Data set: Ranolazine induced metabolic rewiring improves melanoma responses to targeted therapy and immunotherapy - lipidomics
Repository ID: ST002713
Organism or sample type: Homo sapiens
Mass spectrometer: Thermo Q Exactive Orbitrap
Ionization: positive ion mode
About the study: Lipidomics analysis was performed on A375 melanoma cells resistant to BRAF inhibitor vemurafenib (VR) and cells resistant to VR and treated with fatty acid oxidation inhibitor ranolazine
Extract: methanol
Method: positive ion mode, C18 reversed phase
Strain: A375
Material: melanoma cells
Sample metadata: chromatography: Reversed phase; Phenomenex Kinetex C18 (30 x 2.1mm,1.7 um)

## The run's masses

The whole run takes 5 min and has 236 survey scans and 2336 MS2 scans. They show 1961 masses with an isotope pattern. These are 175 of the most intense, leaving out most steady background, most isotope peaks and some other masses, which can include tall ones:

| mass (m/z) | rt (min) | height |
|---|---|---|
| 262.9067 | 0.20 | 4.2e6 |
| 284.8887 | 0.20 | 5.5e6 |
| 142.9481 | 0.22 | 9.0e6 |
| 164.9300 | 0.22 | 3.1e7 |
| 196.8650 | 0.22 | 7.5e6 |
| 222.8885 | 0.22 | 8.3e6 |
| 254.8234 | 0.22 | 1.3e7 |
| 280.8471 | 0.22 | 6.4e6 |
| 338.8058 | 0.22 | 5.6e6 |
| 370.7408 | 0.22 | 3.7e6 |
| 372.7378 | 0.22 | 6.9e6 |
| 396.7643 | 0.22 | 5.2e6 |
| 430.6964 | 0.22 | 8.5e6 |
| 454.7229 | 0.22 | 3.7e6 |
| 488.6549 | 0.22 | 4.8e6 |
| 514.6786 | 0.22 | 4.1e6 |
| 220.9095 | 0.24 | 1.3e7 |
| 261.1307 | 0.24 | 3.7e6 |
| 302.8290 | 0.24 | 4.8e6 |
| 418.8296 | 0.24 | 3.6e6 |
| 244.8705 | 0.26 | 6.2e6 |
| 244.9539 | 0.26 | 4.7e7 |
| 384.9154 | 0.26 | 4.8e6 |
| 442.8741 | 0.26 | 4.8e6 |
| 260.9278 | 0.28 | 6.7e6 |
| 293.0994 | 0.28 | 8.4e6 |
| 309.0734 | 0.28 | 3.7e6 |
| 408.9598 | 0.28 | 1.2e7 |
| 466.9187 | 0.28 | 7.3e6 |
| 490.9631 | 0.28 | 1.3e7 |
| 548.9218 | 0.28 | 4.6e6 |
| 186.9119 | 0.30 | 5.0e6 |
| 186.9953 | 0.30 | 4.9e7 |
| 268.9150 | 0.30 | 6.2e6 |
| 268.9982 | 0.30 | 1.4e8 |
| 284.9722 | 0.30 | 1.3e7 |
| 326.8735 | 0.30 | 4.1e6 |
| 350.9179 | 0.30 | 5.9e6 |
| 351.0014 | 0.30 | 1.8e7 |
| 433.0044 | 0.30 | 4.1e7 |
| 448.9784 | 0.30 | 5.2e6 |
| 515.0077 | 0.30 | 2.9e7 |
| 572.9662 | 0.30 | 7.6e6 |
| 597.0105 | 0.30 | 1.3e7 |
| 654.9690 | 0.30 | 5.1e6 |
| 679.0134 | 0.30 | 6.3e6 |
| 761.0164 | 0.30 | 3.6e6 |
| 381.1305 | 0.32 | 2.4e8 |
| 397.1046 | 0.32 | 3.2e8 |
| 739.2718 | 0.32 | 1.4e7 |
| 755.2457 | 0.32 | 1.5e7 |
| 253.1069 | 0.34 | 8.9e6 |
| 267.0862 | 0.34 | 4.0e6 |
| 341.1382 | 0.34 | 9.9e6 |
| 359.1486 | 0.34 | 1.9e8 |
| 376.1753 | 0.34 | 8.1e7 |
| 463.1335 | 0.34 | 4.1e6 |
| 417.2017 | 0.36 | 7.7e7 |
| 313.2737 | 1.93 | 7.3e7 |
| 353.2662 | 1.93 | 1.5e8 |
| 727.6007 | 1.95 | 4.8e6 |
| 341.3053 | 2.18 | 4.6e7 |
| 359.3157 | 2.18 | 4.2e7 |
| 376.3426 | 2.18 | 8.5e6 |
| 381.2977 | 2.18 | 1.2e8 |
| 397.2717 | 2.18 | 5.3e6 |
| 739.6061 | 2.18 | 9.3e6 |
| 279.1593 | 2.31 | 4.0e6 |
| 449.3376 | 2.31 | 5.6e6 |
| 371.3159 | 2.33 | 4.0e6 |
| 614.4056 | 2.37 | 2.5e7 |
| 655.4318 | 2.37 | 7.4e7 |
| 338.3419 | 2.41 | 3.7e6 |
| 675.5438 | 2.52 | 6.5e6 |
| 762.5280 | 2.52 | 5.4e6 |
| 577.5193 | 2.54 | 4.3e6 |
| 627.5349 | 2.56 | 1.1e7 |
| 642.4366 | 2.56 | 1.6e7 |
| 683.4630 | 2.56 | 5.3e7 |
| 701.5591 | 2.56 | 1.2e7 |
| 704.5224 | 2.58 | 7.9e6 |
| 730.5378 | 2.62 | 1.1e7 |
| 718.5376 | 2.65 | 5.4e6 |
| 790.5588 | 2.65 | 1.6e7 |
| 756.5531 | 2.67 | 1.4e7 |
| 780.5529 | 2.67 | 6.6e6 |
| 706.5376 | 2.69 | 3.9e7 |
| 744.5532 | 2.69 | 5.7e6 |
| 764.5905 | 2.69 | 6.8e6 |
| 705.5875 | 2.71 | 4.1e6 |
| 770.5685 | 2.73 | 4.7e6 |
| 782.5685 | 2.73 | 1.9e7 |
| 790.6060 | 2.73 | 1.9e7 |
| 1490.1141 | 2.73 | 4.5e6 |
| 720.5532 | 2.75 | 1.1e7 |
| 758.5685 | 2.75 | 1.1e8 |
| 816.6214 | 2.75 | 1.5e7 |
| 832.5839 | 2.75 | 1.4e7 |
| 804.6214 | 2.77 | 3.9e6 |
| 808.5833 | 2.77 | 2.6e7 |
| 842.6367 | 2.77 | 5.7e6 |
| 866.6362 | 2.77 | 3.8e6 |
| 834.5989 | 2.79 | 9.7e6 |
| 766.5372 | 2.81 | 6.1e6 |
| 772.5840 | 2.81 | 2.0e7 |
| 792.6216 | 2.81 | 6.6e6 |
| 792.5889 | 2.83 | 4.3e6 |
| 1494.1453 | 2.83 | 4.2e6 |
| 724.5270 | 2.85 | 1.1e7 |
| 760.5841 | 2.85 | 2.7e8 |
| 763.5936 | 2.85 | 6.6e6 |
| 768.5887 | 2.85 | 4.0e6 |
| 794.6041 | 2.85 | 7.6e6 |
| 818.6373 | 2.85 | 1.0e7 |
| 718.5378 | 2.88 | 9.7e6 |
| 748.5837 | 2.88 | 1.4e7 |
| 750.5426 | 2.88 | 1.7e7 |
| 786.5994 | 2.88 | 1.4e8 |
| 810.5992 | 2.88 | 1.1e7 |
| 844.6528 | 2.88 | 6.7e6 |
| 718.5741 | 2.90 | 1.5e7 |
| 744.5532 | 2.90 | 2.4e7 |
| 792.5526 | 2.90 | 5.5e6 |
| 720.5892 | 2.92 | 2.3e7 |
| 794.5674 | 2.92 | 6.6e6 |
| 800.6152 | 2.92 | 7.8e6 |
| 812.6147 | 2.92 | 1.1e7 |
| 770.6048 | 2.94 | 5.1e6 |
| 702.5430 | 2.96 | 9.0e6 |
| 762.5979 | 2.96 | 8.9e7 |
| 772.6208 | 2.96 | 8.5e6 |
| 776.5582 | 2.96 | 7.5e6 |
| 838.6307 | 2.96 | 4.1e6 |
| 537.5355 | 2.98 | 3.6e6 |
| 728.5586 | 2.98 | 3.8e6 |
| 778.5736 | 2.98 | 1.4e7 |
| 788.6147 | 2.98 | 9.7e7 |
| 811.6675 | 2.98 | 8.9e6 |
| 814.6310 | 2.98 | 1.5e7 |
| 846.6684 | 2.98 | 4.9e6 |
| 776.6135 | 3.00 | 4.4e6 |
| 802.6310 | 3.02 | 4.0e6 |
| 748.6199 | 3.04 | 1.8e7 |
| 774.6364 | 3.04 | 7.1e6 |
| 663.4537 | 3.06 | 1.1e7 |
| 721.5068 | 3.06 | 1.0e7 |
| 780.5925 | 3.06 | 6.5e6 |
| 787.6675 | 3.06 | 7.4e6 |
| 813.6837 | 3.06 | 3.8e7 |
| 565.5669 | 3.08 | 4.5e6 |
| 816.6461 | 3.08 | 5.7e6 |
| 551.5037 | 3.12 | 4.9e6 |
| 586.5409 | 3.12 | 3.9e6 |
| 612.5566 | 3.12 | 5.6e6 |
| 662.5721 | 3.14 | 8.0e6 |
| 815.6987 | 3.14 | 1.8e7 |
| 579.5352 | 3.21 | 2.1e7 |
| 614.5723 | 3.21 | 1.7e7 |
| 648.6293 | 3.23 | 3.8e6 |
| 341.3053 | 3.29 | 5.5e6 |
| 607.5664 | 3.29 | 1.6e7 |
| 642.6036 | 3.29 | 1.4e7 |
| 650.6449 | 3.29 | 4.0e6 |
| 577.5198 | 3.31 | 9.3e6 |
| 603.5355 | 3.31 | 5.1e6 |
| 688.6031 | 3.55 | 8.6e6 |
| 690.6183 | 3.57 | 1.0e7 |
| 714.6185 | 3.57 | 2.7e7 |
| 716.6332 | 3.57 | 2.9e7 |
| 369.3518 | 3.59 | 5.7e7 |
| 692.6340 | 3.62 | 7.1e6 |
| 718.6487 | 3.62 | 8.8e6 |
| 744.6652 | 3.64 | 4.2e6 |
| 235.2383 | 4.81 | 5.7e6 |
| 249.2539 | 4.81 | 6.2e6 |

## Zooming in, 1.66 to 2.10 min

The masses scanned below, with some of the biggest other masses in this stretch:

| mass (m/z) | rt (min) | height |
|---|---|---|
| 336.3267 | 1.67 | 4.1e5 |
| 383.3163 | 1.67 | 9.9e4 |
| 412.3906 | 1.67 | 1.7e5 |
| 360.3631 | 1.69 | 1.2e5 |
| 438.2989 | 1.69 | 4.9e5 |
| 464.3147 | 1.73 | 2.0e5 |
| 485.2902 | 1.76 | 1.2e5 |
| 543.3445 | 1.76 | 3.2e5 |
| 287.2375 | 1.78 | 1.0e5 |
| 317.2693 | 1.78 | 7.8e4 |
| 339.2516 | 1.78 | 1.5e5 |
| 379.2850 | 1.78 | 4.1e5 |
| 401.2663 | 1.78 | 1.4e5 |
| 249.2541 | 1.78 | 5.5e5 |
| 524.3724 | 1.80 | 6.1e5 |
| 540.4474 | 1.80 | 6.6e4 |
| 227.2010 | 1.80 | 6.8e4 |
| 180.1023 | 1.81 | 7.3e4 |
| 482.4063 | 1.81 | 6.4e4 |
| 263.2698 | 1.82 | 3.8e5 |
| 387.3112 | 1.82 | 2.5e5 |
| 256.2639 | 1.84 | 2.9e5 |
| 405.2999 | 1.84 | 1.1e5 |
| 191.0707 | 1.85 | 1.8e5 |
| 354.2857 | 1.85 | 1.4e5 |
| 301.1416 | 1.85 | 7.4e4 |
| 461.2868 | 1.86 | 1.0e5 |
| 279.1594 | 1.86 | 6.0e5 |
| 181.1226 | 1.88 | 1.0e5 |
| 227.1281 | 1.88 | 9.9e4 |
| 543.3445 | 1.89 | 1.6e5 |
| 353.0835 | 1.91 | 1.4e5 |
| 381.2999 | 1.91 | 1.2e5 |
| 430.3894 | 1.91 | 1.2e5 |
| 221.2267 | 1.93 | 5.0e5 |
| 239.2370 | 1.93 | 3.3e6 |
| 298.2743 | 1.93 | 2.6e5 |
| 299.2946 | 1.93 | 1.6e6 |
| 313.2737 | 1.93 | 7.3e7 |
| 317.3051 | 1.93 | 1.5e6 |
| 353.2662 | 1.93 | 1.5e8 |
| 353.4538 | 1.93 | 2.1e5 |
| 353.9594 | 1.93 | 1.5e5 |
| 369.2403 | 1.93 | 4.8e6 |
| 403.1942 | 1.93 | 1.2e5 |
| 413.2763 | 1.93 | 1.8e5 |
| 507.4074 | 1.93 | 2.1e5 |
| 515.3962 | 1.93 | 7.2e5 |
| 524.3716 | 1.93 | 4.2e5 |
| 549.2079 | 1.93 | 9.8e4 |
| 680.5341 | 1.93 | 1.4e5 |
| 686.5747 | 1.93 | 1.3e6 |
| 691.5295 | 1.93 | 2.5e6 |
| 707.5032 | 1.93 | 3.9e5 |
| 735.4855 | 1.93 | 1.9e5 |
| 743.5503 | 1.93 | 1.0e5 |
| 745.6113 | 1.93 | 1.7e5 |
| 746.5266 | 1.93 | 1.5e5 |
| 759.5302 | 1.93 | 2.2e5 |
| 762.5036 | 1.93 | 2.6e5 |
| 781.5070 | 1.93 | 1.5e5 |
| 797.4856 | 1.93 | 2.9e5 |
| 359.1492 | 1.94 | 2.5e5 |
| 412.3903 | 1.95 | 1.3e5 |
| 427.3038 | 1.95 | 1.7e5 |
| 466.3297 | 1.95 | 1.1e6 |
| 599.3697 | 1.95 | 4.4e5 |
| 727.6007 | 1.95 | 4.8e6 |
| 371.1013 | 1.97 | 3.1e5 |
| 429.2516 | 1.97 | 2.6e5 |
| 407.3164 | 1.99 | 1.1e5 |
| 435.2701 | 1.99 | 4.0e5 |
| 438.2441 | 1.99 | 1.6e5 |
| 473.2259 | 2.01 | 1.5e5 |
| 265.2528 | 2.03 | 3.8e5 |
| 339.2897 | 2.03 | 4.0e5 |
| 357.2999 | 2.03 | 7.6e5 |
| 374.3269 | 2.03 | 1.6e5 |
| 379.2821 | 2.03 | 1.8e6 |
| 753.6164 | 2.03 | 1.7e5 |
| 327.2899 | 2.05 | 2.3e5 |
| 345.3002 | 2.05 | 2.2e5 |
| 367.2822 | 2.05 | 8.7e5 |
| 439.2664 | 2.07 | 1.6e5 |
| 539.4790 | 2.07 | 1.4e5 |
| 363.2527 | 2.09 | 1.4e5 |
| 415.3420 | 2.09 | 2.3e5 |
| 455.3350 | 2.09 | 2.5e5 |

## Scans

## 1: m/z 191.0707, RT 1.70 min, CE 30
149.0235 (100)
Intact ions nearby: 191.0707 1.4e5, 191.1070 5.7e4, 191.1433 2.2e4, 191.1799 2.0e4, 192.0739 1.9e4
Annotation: Composition C11H11O3+; not identified further. Confidence 0.96.
Fragment ions: 149.0235 C8H5O3+ (loss of C3H6)
Possible structures for C11H12O4 [M+H-H2O]+ (probability): 2-propoxycarbonylbenzoic acid, CCCOC(=O)c1ccccc1C(=O)O, p=19%; not listed, p=81%

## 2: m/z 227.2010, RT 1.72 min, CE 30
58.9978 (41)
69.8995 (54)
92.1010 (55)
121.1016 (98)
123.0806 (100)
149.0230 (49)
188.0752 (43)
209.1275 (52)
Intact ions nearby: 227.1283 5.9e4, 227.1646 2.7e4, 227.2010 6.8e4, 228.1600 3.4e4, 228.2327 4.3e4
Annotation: Tentative composition C14H27O2+. Much of the strong signal is not assigned to this ion. The spectrum may be mixed.

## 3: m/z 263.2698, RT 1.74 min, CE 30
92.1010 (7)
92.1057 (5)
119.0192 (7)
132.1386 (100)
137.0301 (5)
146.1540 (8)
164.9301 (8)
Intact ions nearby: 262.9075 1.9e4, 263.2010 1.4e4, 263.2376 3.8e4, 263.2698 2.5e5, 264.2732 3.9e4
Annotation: Tentative composition C14H35N2O2+. A better scan would help confirm this. Confidence 0.82.
Fragment ions: 146.1540 C8H20NO+ (loss of C6H15NO); 132.1386 C7H18NO+ (loss of C7H17NO)

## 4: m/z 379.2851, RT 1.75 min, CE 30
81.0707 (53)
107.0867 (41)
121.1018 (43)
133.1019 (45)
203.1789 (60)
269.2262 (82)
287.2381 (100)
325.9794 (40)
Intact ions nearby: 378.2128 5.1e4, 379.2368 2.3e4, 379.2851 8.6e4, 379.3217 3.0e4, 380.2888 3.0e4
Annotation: A weak lead: MG 20:4, C23H38O4, [M+H]+. A better scan would help confirm this. Confidence 0.57.
Fragment ions: 287.2381 C20H31O+ (loss of C3H8O3); 133.1019 C10H13+; 121.1018 C9H13+; 107.0867 C8H11+; 81.0707 C6H9+

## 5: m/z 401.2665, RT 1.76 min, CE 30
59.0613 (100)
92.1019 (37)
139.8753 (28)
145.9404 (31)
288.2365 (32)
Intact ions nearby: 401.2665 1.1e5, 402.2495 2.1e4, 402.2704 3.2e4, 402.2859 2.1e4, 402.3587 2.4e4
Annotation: Elutes with scan 4, and the two masses fit one molecule, C23H38O4, as [M+H]+ there and [M+Na]+ here. Without that clue: Tentative composition C20H42KO5+. This ion alone may not settle the call. Much of the strong signal is not assigned to this ion.

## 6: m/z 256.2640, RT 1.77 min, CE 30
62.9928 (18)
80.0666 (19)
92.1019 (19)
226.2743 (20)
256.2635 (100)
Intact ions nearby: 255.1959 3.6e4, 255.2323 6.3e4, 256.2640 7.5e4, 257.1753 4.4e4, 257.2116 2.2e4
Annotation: Tentative composition C16H34NO+.

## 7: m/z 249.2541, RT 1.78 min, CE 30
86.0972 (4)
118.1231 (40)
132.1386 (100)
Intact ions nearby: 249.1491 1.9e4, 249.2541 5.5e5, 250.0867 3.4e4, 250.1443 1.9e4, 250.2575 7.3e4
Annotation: Small ions: 132.1386 C7H18NO+, 118.1231 C6H16NO+.

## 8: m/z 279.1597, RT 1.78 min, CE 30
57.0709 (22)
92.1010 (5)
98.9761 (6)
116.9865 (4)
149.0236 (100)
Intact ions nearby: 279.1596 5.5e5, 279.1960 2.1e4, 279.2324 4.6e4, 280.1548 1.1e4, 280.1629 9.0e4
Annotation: Tentatively MEHP, CCCCC(CC)COC(=O)c1ccccc1C(=O)O (C16H22O4, [M+H]+). Confidence 0.54.
Fragment ions: 149.0236 C8H5O3+ (loss of C8H18O); 57.0709 C4H9+
Possible structures for C16H22O4 [M+H]+ (probability): MEHP, CCCCC(CC)COC(=O)c1ccccc1C(=O)O, p=54%; Dibutyl phthalate, CCCCOC(=O)c1ccccc1C(=O)OCCCC, p=8%; Octyl hydrogen phthalate, CCCCCCCCOC(=O)c1ccccc1C(=O)O, p=6%; Diisobutyl phthalate, CC(C)COC(=O)c1ccccc1C(=O)OCC(C)C, p=4%; not listed, p=28%

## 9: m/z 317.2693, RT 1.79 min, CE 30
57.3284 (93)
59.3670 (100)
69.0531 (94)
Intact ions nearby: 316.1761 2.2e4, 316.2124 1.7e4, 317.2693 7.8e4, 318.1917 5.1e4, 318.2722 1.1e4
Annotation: Composition C18H37O4+; not identified further. This ion alone may not settle the call. Much of the strong signal is not assigned to this ion.

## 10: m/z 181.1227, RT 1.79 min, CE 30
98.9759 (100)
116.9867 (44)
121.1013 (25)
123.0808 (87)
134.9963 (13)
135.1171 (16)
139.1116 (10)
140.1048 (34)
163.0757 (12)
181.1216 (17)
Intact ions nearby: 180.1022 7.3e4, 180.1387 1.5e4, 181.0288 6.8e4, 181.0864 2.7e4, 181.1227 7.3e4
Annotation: Composition C11H17O2+; not identified further. A better scan would help confirm this. Much of the strong signal is not assigned to this ion. The spectrum may be mixed.

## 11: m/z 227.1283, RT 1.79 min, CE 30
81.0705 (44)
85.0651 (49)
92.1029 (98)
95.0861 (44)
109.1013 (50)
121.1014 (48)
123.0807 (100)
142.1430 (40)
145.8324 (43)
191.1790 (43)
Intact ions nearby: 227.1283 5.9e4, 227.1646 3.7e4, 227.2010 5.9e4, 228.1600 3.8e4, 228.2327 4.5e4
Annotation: Tentative composition C12H19O4+. Confidence 0.61. The spectrum may be mixed.
Fragment ions: 123.0807 C8H11O+ (loss of C4H8O3); 121.1014 C9H13+ (loss of C3H6O4); 109.1013 C8H13+ (loss of C4H6O4); 95.0861 C7H11+ (loss of C5H8O4); 85.0651 C5H9O+ (loss of C7H10O3); 81.0705 C6H9+ (loss of C6H10O4)

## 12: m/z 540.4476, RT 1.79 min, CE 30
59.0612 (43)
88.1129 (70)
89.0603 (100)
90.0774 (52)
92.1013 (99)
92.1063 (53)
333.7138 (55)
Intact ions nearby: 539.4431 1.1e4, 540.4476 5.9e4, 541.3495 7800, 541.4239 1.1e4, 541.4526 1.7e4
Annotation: Tentative composition C28H62NO8+. A better scan would help confirm this. Much of the strong signal is not assigned to this ion.

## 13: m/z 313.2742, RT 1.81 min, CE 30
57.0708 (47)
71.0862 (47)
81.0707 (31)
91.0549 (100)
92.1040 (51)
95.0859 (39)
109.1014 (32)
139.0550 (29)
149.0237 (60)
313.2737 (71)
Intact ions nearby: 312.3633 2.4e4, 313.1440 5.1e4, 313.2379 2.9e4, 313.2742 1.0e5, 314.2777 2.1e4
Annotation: A weak lead: MG 16:0, C19H38O4, [M+H-H2O]+. Confidence 0.54. The spectrum may be mixed.
Fragment ions: 313.2737 C19H37O3+ (precursor); 109.1014 C8H13+; 95.0859 C7H11+; 91.0549 C7H7+; 81.0707 C6H9+; 71.0862 C5H11+; 57.0708 C4H9+

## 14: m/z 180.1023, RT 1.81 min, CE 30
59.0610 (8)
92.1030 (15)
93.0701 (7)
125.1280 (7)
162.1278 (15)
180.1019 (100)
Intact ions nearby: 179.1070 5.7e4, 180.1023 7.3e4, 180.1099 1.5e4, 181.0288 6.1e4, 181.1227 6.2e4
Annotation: Tentative composition C10H14NO2+. A better scan would help confirm this.

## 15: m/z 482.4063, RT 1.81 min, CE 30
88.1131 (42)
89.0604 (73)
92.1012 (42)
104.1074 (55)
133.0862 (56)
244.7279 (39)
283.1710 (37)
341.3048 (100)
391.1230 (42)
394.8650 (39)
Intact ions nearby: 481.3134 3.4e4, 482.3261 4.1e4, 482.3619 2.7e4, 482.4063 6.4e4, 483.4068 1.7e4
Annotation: Composition C25H56NO7+; not identified further. A better scan would help confirm this. Much of the strong signal is not assigned to this ion. The spectrum may be mixed.

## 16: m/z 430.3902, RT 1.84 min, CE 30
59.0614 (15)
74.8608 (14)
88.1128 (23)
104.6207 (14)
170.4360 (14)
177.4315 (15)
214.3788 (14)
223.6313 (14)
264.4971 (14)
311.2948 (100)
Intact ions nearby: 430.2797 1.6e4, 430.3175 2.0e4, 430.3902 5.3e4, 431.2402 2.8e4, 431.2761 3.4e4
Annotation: Tentative composition C25H52NO4+. Much of the strong signal is not assigned to this ion. The spectrum may be mixed.

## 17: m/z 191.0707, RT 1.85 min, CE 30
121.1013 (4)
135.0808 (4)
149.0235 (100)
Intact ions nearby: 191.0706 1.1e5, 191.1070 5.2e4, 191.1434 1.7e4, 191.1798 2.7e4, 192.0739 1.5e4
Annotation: Composition C11H11O3+; not identified further. Confidence 0.96.
Fragment ions: 149.0235 C8H5O3+ (loss of C3H6); 135.0808 C9H11O+ (loss of C2O2)
Possible structures for C11H12O4 [M+H-H2O]+ (probability): 2-propoxycarbonylbenzoic acid, CCCOC(=O)c1ccccc1C(=O)O, p=19%; not listed, p=81%

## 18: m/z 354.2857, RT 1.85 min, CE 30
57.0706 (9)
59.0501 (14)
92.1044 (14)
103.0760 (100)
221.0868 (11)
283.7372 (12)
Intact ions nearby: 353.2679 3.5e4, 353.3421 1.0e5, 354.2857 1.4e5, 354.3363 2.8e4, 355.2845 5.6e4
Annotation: C17H40NO6+; most likely C17H36O6 as [M+NH4]+. No structure assigned. Confidence 0.90.
Fragment ions: 103.0760 C5H11O2+; 59.0501 C3H7O+; 57.0706 C4H9+
Possible structures for C17H36O6 [M+NH4]+ (probability): CCCCOCCOCCOCOCCOCCOCCCC, p=23%; not listed, p=77%

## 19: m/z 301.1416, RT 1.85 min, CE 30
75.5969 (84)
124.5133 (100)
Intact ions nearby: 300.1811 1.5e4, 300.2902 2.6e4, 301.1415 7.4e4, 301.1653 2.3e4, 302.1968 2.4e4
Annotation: Composition C16H22NaO4+; not identified further. This ion alone may not settle the call. Much of the strong signal is not assigned to this ion.

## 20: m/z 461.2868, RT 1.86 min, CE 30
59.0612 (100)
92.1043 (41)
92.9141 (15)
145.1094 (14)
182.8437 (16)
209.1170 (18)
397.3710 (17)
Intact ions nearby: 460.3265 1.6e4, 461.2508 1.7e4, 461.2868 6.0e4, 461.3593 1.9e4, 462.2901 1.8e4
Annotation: Small ions: 145.1094 C5H13N4O+, 59.0612 C2H7N2+.

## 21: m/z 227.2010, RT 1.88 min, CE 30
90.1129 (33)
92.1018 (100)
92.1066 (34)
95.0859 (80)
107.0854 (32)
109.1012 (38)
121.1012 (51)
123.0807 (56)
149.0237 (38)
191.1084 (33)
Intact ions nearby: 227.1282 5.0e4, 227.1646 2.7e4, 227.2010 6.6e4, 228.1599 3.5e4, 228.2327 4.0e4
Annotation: Tentative composition C14H27O2+. Confidence 0.69. The spectrum may be mixed.
Fragment ions: 123.0807 C8H11O+; 121.1012 C9H13+; 109.1012 C8H13+ (loss of C6H14O2); 107.0854 C8H11+; 95.0859 C7H11+ (loss of C7H16O2)
Possible structures for C14H26O2 [M+H]+ (probability): 9E-Dodecenyl acetate, CCC=CCCCCCCCCOC(C)=O, p=20%; 8E-Dodecenyl acetate, CCCC=CCCCCCCCOC(C)=O, p=7%; 7E-Dodecenyl acetate, CCCCC=CCCCCCCOC(C)=O, p=4%; not listed, p=69%

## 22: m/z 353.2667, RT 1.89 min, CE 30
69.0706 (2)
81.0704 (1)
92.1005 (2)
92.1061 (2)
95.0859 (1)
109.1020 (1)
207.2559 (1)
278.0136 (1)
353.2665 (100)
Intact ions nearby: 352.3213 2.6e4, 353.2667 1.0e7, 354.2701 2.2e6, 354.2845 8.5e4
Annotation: Composition C19H38NaO4+; not identified further. This ion alone may not settle the call.

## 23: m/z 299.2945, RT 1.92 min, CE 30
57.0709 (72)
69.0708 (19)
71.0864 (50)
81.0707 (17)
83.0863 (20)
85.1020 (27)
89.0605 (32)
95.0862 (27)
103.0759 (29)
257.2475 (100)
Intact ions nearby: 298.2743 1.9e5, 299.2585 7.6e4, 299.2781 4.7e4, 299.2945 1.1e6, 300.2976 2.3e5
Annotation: C19H39O2+; most likely C19H38O2 as [M+H]+. No structure assigned. Confidence 0.93. Class: Fatty Acyls.
Fragment ions: 103.0759 C5H11O2+ (loss of C14H28); 95.0862 C7H11+; 85.1020 C6H13+; 83.0863 C6H11+; 81.0707 C6H9+; 71.0864 C5H11+; 69.0708 C5H9+; 57.0709 C4H9+

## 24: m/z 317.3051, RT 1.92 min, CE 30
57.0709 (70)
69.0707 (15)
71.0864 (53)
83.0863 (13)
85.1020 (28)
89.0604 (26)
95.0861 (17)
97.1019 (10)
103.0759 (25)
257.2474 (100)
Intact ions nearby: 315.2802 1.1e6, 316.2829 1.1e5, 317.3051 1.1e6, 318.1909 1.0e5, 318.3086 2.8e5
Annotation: Tentative composition C19H41O3+. Confidence 0.53.
Fragment ions: 103.0759 C5H11O2+; 97.1019 C7H13+; 95.0861 C7H11+; 85.1020 C6H13+; 83.0863 C6H11+; 71.0864 C5H11+; 69.0707 C5H9+; 57.0709 C4H9+

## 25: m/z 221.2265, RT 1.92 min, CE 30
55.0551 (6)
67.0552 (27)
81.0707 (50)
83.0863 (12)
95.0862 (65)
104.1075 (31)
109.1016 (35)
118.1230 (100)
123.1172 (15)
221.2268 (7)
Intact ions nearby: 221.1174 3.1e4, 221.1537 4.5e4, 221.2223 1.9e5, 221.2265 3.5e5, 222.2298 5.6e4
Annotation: Composition C16H29+; not identified further. Confidence 0.99.
Fragment ions: 221.2268 C16H29+ (precursor); 123.1172 C9H15+ (loss of C7H14); 109.1016 C8H13+ (loss of C8H16); 95.0862 C7H11+ (loss of C9H18); 83.0863 C6H11+ (loss of C10H18); 81.0707 C6H9+ (loss of C10H20); 67.0552 C5H7+ (loss of C11H22); 55.0551 C4H7+ (loss of C12H22)

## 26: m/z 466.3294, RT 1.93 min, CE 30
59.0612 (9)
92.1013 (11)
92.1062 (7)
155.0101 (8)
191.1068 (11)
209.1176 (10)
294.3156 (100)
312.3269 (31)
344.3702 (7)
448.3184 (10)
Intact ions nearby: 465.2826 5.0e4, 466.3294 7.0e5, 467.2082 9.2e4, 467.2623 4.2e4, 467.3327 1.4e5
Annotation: Tentative composition C23H49NO6P+. A better scan would help confirm this.

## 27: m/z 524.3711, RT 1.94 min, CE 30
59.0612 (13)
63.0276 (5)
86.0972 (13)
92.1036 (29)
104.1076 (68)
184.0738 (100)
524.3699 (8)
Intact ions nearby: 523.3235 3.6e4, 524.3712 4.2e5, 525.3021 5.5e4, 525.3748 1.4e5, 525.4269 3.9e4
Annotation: LPC 18:0, C26H54NO7P, [M+H]+; lysophosphatidylcholine by its class-specific fragments. Branching and the place of the chain on the backbone are not determined.
Fragment ions: 524.3699 C26H55NO7P+ (precursor); 184.0738 C5H15NO4P+; 104.1076 C5H14NO+; 86.0972 C5H12N+

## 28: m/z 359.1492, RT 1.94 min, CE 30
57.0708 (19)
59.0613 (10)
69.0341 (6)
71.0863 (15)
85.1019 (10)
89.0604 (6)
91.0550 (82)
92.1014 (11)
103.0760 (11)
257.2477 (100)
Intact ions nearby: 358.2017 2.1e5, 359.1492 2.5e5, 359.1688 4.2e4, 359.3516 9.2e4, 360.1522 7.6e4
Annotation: Small ions: 103.0760 C5H11O2+, 91.0550 C7H7+, 89.0604 C4H9O2+, 85.1019 C6H13+, 71.0863 C5H11+, 69.0341 C4H5O+, 59.0613 C2H7N2+, 57.0708 C4H9+. Often a marker: 91.0550 (benzyl or tropylium); isomers are possible.

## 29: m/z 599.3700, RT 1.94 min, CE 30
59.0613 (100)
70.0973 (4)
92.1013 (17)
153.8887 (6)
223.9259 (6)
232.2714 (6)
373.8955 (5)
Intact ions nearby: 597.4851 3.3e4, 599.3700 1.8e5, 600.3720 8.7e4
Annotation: Small ions: 59.0613 C2H7N2+. Ranked ion formulas (unconfirmed): C34H51N2O7+ 0.12.

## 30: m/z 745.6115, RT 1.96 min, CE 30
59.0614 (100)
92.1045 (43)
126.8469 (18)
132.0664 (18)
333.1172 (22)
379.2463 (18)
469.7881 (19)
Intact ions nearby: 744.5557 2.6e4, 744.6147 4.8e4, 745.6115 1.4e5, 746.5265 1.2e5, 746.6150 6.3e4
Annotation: Small ions: 132.0664 C5H10NO3+, 59.0614 C2H7N2+.

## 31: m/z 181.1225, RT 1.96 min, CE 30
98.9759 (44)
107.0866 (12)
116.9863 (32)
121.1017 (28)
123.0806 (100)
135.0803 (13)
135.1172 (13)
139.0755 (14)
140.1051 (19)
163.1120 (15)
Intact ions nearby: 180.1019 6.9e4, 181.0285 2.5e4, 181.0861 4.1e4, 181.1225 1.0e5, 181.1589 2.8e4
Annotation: C11H17O2+; most likely C11H16O2 as [M+H]+. No structure assigned. Confidence 0.83. The spectrum may be mixed.
Fragment ions: 163.1120 C11H15O+ (loss of H2O); 139.0755 C8H11O2+ (loss of C3H6); 135.1172 C10H15+ (loss of CH2O2); 135.0803 C9H11O+ (loss of C2H6O); 123.0806 C8H11O+ (loss of C3H6O); 121.1017 C9H13+ (loss of C2H4O2); 107.0866 C8H11+ (loss of C3H6O2)

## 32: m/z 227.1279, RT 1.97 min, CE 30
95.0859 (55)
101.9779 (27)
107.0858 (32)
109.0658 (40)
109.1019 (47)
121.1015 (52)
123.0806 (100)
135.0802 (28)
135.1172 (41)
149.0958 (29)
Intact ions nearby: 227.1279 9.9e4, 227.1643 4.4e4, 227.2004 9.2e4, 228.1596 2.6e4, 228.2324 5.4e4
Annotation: Composition C12H19O4+; not identified further. Confidence 0.99.
Fragment ions: 135.1172 C10H15+ (loss of C2H4O4); 135.0802 C9H11O+ (loss of C3H8O3); 123.0806 C8H11O+ (loss of C4H8O3); 121.1015 C9H13+ (loss of C3H6O4); 109.1019 C8H13+ (loss of C4H6O4); 109.0658 C7H9O+ (loss of C5H10O3); 107.0858 C8H11+ (loss of C4H8O4); 95.0859 C7H11+ (loss of C5H8O4)
Possible structures for C12H18O4 [M+H]+ (probability): COC(=O)C12C(=O)C(CC1C)C(O)CC2C, p=16%; CC(=O)OC(CC1C(C=O)C1(C)C)C(C)=O, p=4%; not listed, p=80%

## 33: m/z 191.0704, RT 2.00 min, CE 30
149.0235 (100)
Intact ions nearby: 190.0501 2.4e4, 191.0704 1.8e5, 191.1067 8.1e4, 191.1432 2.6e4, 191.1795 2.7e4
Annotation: Composition C11H11O3+; not identified further. Confidence 0.96.
Fragment ions: 149.0235 C8H5O3+ (loss of C3H6)

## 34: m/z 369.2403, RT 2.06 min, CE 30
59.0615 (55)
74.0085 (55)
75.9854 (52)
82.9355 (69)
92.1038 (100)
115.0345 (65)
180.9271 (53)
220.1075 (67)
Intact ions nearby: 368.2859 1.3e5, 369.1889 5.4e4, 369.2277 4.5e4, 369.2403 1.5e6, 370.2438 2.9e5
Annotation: Composition C19H38KO4+; not identified further. This ion alone may not settle the call. Much of the strong signal is not assigned to this ion.

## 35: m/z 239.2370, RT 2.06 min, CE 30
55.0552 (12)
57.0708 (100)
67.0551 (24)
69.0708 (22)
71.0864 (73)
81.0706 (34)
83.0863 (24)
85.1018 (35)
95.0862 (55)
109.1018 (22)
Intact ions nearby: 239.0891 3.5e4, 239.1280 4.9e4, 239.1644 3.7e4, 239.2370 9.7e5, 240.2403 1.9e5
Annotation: Composition C16H31O+; not identified further. Confidence 1.00. Class: Fatty Acyls.
Fragment ions: 109.1018 C8H13+ (loss of C8H18O); 95.0862 C7H11+ (loss of C9H20O); 85.1018 C6H13+ (loss of C10H18O); 83.0863 C6H11+ (loss of C10H20O); 81.0706 C6H9+ (loss of C10H22O); 71.0864 C5H11+ (loss of C11H20O); 69.0708 C5H9+ (loss of C11H22O); 67.0551 C5H7+ (loss of C11H24O); 57.0708 C4H9+ (loss of C12H22O); 55.0552 C4H7+ (loss of C12H24O)

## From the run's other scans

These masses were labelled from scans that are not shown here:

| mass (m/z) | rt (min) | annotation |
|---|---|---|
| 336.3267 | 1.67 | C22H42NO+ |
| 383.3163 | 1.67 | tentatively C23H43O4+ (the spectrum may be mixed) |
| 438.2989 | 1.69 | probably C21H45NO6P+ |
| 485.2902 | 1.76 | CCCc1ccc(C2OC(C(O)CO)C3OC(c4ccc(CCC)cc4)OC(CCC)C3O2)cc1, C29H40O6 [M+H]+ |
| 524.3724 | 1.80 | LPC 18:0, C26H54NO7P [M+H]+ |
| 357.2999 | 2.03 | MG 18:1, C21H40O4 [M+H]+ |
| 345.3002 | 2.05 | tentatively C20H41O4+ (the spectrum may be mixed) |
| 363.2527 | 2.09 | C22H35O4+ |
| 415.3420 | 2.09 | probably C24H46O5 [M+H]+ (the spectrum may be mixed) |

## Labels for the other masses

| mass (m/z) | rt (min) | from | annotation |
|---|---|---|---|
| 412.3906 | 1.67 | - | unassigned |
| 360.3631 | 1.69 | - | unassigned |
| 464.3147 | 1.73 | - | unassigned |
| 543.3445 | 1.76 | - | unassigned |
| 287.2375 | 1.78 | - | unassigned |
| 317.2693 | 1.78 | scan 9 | probably C18H37O4+ (the spectrum may be mixed) |
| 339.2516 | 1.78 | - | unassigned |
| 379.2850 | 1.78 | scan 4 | tentatively MG 20:4, C23H38O4 [M+H]+ |
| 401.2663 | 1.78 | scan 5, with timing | tentatively C20H42KO5+ (the spectrum may be mixed), though it may just be [M+Na]+ of the molecule that gives 379.2850 (tentatively MG 20:4) |
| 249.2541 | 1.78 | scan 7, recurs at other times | unassigned (perhaps background, or a peak's tail) |
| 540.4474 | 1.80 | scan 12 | tentatively C28H62NO8+ (the spectrum may be mixed) |
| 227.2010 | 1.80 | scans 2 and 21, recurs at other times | tentatively C14H27O2+ (the spectrum may be mixed) (perhaps background, or a peak's tail) |
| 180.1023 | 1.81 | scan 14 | tentatively C10H14NO2+ |
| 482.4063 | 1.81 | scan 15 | probably C25H56NO7+ (the spectrum may be mixed) |
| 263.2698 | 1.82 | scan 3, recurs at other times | tentatively C14H35N2O2+ (perhaps background, or a peak's tail) |
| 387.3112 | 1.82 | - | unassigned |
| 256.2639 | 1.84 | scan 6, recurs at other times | tentatively C16H34NO+ (perhaps background, or a peak's tail) |
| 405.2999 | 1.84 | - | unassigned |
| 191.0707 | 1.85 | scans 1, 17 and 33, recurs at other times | C11H11O3+ (perhaps background, or a peak's tail) |
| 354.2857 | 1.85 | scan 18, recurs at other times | probably C17H36O6 [M+NH4]+ (perhaps background, or a peak's tail) |
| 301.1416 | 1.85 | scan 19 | probably C16H22NaO4+ (the spectrum may be mixed) |
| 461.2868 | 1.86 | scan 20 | unassigned |
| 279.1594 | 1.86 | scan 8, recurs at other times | tentatively MEHP, C16H22O4 [M+H]+, usually a lab contaminant (perhaps background, or a peak's tail) |
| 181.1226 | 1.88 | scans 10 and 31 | probably C11H16O2 [M+H]+ (the spectrum may be mixed) |
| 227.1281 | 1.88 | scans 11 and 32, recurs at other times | tentatively C12H19O4+ (the spectrum may be mixed) (perhaps background, or a peak's tail) |
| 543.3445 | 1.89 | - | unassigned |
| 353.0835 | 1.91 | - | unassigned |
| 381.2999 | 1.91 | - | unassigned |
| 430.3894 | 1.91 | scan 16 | tentatively C25H52NO4+ (the spectrum may be mixed) |
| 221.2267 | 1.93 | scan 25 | C16H29+ |
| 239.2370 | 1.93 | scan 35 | C16H31O+ |
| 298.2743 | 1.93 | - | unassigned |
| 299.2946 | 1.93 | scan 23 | probably C19H38O2 [M+H]+ |
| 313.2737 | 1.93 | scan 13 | tentatively MG 16:0, C19H38O4 [M+H-H2O]+ (the spectrum may be mixed) |
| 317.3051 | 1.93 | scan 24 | tentatively C19H41O3+ |
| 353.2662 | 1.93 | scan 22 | probably C19H38NaO4+ |
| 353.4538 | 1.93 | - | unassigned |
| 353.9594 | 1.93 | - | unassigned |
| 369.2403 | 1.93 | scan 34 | probably C19H38KO4+ (the spectrum may be mixed) |
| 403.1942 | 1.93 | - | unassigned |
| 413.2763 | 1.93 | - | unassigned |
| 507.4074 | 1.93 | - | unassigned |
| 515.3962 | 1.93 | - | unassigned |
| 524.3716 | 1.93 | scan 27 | LPC 18:0, C26H54NO7P [M+H]+ |
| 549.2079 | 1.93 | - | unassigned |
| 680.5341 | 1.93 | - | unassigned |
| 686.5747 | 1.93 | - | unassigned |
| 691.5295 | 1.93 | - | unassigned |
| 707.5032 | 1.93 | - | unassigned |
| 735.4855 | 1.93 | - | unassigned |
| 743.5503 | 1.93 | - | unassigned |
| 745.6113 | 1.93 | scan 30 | unassigned |
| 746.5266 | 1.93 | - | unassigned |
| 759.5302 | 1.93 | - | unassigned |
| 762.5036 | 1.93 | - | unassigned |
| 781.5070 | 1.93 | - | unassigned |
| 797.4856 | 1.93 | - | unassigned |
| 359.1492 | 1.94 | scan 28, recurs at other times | unassigned (perhaps background, or a peak's tail) |
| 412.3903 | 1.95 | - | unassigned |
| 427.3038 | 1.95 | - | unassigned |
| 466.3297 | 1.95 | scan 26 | tentatively C23H49NO6P+ |
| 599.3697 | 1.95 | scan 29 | unassigned |
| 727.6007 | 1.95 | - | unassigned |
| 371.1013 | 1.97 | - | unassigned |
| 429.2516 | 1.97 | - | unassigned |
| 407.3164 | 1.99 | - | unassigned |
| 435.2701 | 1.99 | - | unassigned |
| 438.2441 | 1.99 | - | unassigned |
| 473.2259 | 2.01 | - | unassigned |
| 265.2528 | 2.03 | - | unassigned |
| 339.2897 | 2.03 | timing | probably [M+H-H2O]+ of the molecule that gives 357.2999 (MG 18:1) |
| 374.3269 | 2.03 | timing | probably [M+NH4]+ of the molecule that gives 357.2999 (MG 18:1) |
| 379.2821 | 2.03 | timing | probably [M+Na]+ of the molecule that gives 357.2999 (MG 18:1) |
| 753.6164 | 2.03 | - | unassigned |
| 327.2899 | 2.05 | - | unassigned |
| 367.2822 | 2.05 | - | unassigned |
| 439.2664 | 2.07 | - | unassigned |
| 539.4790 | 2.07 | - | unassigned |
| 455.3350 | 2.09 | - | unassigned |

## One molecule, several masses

- At 2.03 min, 4 masses probably come from one molecule, MG 18:1 (C21H40O4): 357.2999 [M+H]+, 379.2821 [M+Na]+, 374.3269 [M+NH4]+ and 339.2897 [M+H-H2O]+.